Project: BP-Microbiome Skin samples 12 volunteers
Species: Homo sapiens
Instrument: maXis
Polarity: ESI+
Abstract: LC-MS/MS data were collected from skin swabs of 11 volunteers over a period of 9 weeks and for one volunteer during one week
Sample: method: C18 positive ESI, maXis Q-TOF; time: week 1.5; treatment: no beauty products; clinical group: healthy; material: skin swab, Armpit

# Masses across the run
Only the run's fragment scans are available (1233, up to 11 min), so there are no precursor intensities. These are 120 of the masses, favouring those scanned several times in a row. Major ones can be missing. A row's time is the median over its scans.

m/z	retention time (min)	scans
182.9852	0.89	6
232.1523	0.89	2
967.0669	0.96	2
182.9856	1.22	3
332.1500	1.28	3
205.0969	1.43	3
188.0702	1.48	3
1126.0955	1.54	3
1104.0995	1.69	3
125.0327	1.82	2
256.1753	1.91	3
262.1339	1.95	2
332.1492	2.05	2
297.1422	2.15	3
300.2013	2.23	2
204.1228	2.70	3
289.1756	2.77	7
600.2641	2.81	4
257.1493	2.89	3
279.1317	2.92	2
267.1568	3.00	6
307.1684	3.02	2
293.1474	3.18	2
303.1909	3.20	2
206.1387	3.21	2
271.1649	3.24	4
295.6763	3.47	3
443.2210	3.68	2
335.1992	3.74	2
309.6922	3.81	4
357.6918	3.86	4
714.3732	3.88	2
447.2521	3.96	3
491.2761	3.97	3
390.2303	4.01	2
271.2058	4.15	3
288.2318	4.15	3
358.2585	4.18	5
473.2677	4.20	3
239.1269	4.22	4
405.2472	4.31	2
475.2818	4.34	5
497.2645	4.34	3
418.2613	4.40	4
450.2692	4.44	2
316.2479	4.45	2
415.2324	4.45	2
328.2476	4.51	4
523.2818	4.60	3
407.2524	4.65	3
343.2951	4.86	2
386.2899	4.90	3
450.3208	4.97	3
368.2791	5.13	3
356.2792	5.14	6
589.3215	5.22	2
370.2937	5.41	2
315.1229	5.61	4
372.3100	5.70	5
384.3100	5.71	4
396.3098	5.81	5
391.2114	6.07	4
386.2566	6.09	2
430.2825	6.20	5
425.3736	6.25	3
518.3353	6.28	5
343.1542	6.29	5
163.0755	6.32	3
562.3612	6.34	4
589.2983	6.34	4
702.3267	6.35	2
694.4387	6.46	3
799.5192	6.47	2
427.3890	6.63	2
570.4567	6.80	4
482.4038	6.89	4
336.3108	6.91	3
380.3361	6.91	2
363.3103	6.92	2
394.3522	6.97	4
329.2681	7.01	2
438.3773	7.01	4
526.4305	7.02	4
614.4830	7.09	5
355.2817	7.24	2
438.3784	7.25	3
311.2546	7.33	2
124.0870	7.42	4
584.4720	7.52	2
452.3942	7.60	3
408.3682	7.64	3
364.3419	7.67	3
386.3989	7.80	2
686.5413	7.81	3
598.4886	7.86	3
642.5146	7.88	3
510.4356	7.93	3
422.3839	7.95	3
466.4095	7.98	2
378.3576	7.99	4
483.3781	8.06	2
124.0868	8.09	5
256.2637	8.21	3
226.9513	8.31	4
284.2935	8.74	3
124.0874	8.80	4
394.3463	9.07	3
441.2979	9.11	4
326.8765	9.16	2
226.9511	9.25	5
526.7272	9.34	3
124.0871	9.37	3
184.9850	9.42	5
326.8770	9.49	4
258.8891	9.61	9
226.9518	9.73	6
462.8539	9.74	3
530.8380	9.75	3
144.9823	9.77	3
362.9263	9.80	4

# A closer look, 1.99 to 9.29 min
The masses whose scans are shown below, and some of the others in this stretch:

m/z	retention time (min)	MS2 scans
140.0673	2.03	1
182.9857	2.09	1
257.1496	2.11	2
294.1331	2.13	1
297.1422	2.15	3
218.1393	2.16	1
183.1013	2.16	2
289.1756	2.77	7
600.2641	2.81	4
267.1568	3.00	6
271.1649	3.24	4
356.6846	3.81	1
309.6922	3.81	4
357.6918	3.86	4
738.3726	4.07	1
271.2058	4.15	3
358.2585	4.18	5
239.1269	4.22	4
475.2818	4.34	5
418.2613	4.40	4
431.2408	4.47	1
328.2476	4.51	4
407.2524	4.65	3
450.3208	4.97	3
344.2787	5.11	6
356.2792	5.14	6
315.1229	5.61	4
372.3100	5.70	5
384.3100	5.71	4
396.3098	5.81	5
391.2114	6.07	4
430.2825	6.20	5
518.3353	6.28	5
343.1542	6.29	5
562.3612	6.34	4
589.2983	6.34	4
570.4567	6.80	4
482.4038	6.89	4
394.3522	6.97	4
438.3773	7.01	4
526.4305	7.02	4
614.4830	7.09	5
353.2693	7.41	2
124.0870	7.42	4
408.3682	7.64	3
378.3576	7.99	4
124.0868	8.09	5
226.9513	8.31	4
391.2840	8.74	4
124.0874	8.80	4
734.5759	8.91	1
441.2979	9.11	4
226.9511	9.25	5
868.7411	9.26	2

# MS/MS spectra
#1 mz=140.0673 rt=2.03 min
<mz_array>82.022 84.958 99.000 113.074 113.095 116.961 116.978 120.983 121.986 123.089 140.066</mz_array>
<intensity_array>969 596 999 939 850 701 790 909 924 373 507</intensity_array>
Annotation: Tentative composition C5H11NNaO2+. Another ion of the same compound would help confirm this.

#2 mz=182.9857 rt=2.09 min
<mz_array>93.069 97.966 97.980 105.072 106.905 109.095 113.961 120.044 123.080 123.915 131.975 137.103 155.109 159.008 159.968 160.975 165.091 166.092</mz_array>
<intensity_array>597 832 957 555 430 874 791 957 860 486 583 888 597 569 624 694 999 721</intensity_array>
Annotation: Likely inorganic or metal-containing ion. A better scan would help confirm this.

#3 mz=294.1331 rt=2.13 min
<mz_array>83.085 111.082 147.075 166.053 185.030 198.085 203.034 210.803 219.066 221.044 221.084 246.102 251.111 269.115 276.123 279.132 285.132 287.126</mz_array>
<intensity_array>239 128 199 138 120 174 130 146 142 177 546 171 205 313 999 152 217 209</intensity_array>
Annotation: Tentative composition C15H20NO5+. Much of the strong signal is not assigned to this ion.

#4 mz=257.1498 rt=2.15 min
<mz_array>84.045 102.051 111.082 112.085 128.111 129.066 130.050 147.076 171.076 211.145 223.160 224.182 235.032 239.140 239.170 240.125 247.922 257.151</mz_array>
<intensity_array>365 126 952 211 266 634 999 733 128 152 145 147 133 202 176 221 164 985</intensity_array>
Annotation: Likely formula C12H20N2O4 ([M+H]+, ion C12H21N2O4+). A better scan would help confirm this.
Peaks:
- m/z 257.151 precursor
- m/z 239.140 C12H19N2O3+ (H2O lost)
- m/z 211.145 C11H19N2O2+ (CH2O2 lost)
- m/z 171.076 C7H11N2O3+ (C5H10O lost)
- m/z 147.076 C5H11N2O3+
- m/z 130.050 C5H8NO3+
- m/z 129.066 C5H9N2O2+
- m/z 84.045 C4H6NO+

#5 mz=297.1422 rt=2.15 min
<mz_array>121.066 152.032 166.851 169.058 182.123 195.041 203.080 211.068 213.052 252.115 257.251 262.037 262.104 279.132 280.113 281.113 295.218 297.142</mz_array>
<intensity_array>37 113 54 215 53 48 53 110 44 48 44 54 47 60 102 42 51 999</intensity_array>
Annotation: Likely formula C12H22N2O5 ([M+Na]+, ion C12H22N2NaO5+).
Peaks:
- m/z 297.142 precursor
- m/z 280.113 C12H19NNaO5+ (NH3 lost)
- m/z 279.132 C12H20N2NaO4+ (H2O lost)
- m/z 211.068 C7H12N2NaO4+ (C5H10O lost)
- m/z 169.058 C5H10N2NaO3+
- m/z 152.032 C5H7NNaO3+
- m/z 121.066 C8H9O+

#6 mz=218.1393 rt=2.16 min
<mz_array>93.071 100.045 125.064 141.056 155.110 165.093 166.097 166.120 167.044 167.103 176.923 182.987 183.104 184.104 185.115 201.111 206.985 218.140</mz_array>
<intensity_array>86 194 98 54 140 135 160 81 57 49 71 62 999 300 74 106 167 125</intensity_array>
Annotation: The ion is C10H20NO4+. A better scan would help confirm this.

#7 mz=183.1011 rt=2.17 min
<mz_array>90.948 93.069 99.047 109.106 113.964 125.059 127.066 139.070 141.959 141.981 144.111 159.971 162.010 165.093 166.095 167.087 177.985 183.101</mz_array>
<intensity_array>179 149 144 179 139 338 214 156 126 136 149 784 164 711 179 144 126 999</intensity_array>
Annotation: Likely formula C10H14O3 ([M+H]+, ion C10H15O3+). Much of the strong signal is not assigned to this ion.

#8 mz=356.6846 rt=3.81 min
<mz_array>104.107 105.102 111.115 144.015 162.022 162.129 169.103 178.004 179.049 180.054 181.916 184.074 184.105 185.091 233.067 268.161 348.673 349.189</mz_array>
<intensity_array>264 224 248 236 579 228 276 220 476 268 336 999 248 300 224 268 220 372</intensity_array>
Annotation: Small ions: 105.102 C4H13N2O+, 104.107 C5H14NO+. Commonly read as 104.107 (choline), though other structures fit.

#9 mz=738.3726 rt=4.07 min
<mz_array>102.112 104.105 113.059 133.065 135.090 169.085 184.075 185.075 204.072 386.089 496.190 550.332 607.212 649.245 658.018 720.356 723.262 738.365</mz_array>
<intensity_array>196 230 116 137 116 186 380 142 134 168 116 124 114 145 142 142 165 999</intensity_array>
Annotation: Neutral losses: H2O to 720.356.

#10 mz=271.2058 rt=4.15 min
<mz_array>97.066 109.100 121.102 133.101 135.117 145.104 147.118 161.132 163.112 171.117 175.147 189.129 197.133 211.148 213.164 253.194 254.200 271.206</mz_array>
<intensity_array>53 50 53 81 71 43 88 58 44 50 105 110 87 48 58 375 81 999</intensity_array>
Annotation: The ion is C19H27O+. Class: Steroids and steroid derivatives.
Peaks:
- m/z 271.206 precursor
- m/z 253.194 C19H25+ (H2O lost)
- m/z 213.164 C16H21+ (C3H6O lost)
- m/z 211.148 C16H19+ (C3H8O lost)
- m/z 197.133 C15H17+ (C4H10O lost)
- m/z 189.129 C13H17O+ (C6H10 lost)
- m/z 175.147 C13H19+ (C6H8O lost)
- m/z 171.117 C13H15+
- m/z 163.112 C11H15O+
- m/z 161.132 C12H17+
- m/z 147.118 C11H15+
- m/z 135.117 C10H15+
- m/z 133.101 C10H13+
- m/z 121.102 C9H13+
- m/z 109.100 C8H13+
- m/z 97.066 C6H9O+

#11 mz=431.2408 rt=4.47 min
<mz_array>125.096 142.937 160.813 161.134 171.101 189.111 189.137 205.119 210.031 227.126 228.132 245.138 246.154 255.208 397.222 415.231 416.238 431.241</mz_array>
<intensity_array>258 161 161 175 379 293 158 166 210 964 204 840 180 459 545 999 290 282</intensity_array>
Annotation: Neutral losses: C6H8O6 to 255.208.

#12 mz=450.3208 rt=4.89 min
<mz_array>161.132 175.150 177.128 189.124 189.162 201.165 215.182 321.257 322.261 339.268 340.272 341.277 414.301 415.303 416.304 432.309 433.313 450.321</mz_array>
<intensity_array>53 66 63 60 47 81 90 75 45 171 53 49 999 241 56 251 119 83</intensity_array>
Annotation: [M+H]+ of C26H43NO5: Glycoursodeoxycholic acid, CC(CCC(=O)NCC(=O)O)C1CCC2C3C(O)CC4CC(O)CCC4(C)C3CCC12C, or an isomer much like it. Class: Steroids and steroid derivatives.
Peaks:
- m/z 450.321 precursor
- m/z 432.309 C26H42NO4+ (H2O lost)
- m/z 414.301 C26H40NO3+ (2 H2O lost)
- m/z 339.268 C24H35O+
- m/z 322.261 C16H36NO5+
- m/z 321.257 C24H33+
- m/z 201.165 C15H21+
- m/z 177.128 C12H17O+
- m/z 161.132 C12H17+

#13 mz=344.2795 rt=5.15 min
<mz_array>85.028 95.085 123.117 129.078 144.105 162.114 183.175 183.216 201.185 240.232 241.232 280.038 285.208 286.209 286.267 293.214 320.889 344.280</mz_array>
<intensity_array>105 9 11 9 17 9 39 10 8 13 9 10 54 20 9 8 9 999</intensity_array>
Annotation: The ion is C19H38NO4+.
Peaks:
- m/z 344.280 precursor
- m/z 285.208 C16H29O4+ (C3H9N lost)
- m/z 240.232 C15H30NO+
- m/z 201.185 C12H25O2+
- m/z 183.175 C12H23O+
- m/z 123.117 C9H15+
- m/z 95.085 C7H11+
- m/z 85.028 C4H5O2+

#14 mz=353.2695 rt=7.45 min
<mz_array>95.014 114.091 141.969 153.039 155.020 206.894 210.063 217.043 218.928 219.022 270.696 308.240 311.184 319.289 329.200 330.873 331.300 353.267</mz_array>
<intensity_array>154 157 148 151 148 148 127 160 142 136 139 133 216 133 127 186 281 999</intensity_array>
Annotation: Tentative composition C19H38NaO4+. Another ion of the same compound would help confirm this. Much of the strong signal is not assigned to this ion.

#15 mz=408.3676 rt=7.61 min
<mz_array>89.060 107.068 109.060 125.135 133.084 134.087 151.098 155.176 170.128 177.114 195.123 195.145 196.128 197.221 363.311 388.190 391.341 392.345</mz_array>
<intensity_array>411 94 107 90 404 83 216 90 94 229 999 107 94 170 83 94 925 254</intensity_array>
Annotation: Likely formula C22H46O5 ([M+NH4]+, ion C22H50NO5+).
Candidates for C22H46O5 [M+NH4]+, with the chance of each:
- 2-[2-[2-(2-tetradecoxyethoxy)ethoxy]ethoxy]ethanol, CCCCCCCCCCCCCCOCCOCCOCCOCCO (50%)
- none of these (50%)
Peaks:
- m/z 391.341 C22H47O5+ (NH3 lost)
- m/z 363.311 C20H43O5+ (C2H7N lost)
- m/z 195.123 C8H19O5+
- m/z 151.098 C6H15O4+

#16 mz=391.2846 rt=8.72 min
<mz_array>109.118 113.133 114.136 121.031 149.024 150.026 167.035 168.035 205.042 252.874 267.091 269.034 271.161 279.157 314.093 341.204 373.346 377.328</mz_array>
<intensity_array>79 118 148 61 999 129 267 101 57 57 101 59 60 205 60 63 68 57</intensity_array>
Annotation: Likely formula C24H38O4 ([M+H]+, ion C24H39O4+).
Candidates for C24H38O4 [M+H]+, with the chance of each:
- Dioctyl Phthalate, CCCCCCCCOC(=O)c1ccccc1C(=O)OCCCCCCCC (5%)
- bis(6-methylheptan-2-yl) benzene-1,2-dicarboxylate, CC(C)CCCC(C)OC(=O)c1ccccc1C(=O)OC(C)CCCC(C)C (4%)
- CCCCCCC(C)OC(=O)c1ccccc1C(=O)OC(C)CCCCCC (4%)
- none of these (87%)
Peaks:
- m/z 279.157 C16H23O4+
- m/z 167.035 C8H7O4+
- m/z 149.024 C8H5O3+
- m/z 113.133 C8H17+

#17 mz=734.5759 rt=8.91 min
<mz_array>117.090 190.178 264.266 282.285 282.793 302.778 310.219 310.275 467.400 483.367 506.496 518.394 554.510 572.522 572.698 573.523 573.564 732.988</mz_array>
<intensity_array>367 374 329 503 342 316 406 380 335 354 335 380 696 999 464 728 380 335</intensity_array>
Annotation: A weak lead: HexCer 34:0;O4, C40H79NO10, [M+H]+.

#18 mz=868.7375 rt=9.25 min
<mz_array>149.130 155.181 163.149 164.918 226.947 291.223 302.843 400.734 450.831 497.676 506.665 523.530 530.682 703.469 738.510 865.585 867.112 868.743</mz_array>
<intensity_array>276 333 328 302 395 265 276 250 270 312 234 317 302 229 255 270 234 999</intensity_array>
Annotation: Tentative composition C55H98NO6+. Much of the strong signal is not assigned to this ion.

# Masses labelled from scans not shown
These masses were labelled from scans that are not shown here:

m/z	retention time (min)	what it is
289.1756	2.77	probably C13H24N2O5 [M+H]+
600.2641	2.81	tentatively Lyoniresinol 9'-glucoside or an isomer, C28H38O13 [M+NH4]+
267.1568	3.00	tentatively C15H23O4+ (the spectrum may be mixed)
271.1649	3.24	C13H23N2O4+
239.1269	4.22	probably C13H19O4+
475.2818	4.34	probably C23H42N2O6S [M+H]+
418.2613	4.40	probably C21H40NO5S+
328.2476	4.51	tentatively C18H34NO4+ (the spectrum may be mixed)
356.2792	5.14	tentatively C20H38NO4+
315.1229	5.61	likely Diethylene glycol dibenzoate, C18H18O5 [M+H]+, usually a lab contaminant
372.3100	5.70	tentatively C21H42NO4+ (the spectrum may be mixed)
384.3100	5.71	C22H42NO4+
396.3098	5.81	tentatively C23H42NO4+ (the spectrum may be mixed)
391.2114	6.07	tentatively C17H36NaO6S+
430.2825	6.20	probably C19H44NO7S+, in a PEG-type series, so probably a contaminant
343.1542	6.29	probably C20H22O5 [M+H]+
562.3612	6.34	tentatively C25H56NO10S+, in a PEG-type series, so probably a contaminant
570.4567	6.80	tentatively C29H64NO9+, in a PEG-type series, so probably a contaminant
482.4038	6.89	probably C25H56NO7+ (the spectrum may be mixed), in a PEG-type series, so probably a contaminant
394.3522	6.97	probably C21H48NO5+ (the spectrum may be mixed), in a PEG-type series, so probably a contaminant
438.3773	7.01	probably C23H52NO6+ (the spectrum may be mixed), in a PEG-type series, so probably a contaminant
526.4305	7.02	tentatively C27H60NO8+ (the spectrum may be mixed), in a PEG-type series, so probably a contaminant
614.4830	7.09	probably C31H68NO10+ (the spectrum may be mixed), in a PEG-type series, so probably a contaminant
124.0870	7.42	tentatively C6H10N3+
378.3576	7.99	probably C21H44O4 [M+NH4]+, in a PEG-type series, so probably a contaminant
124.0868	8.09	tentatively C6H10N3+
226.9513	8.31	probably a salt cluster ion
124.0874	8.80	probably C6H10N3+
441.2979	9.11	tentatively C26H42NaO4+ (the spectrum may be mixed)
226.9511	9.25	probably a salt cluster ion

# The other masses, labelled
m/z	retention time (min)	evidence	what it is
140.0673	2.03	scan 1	tentatively C5H11NNaO2+
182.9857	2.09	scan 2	probably an inorganic or metal-containing ion
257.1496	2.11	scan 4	probably C12H20N2O4 [M+H]+
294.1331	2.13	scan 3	tentatively C15H20NO5+ (the spectrum may be mixed)
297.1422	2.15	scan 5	probably C12H22N2O5 [M+Na]+
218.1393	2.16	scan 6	probably C10H20NO4+
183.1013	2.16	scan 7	probably C10H14O3 [M+H]+ (the spectrum may be mixed)
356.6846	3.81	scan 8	unknown
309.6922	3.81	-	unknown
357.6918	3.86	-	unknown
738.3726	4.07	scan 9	unknown
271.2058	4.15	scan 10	C19H27O+
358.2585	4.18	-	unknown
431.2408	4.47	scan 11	unknown
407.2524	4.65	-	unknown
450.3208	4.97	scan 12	Glycoursodeoxycholic acid or an isomer, C26H43NO5 [M+H]+
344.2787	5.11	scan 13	C19H38NO4+
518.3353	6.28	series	likely an ethoxylated polymer, in a series with steps of C2H4O
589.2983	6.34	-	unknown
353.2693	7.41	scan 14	tentatively C19H38NaO4+ (the spectrum may be mixed)
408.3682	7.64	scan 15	probably C22H46O5 [M+NH4]+, in a PEG-type series, so probably a contaminant
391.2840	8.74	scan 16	probably C24H38O4 [M+H]+
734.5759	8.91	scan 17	tentatively HexCer 34:0;O4, C40H79NO10 [M+H]+
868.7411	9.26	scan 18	tentatively C55H98NO6+ (the spectrum may be mixed)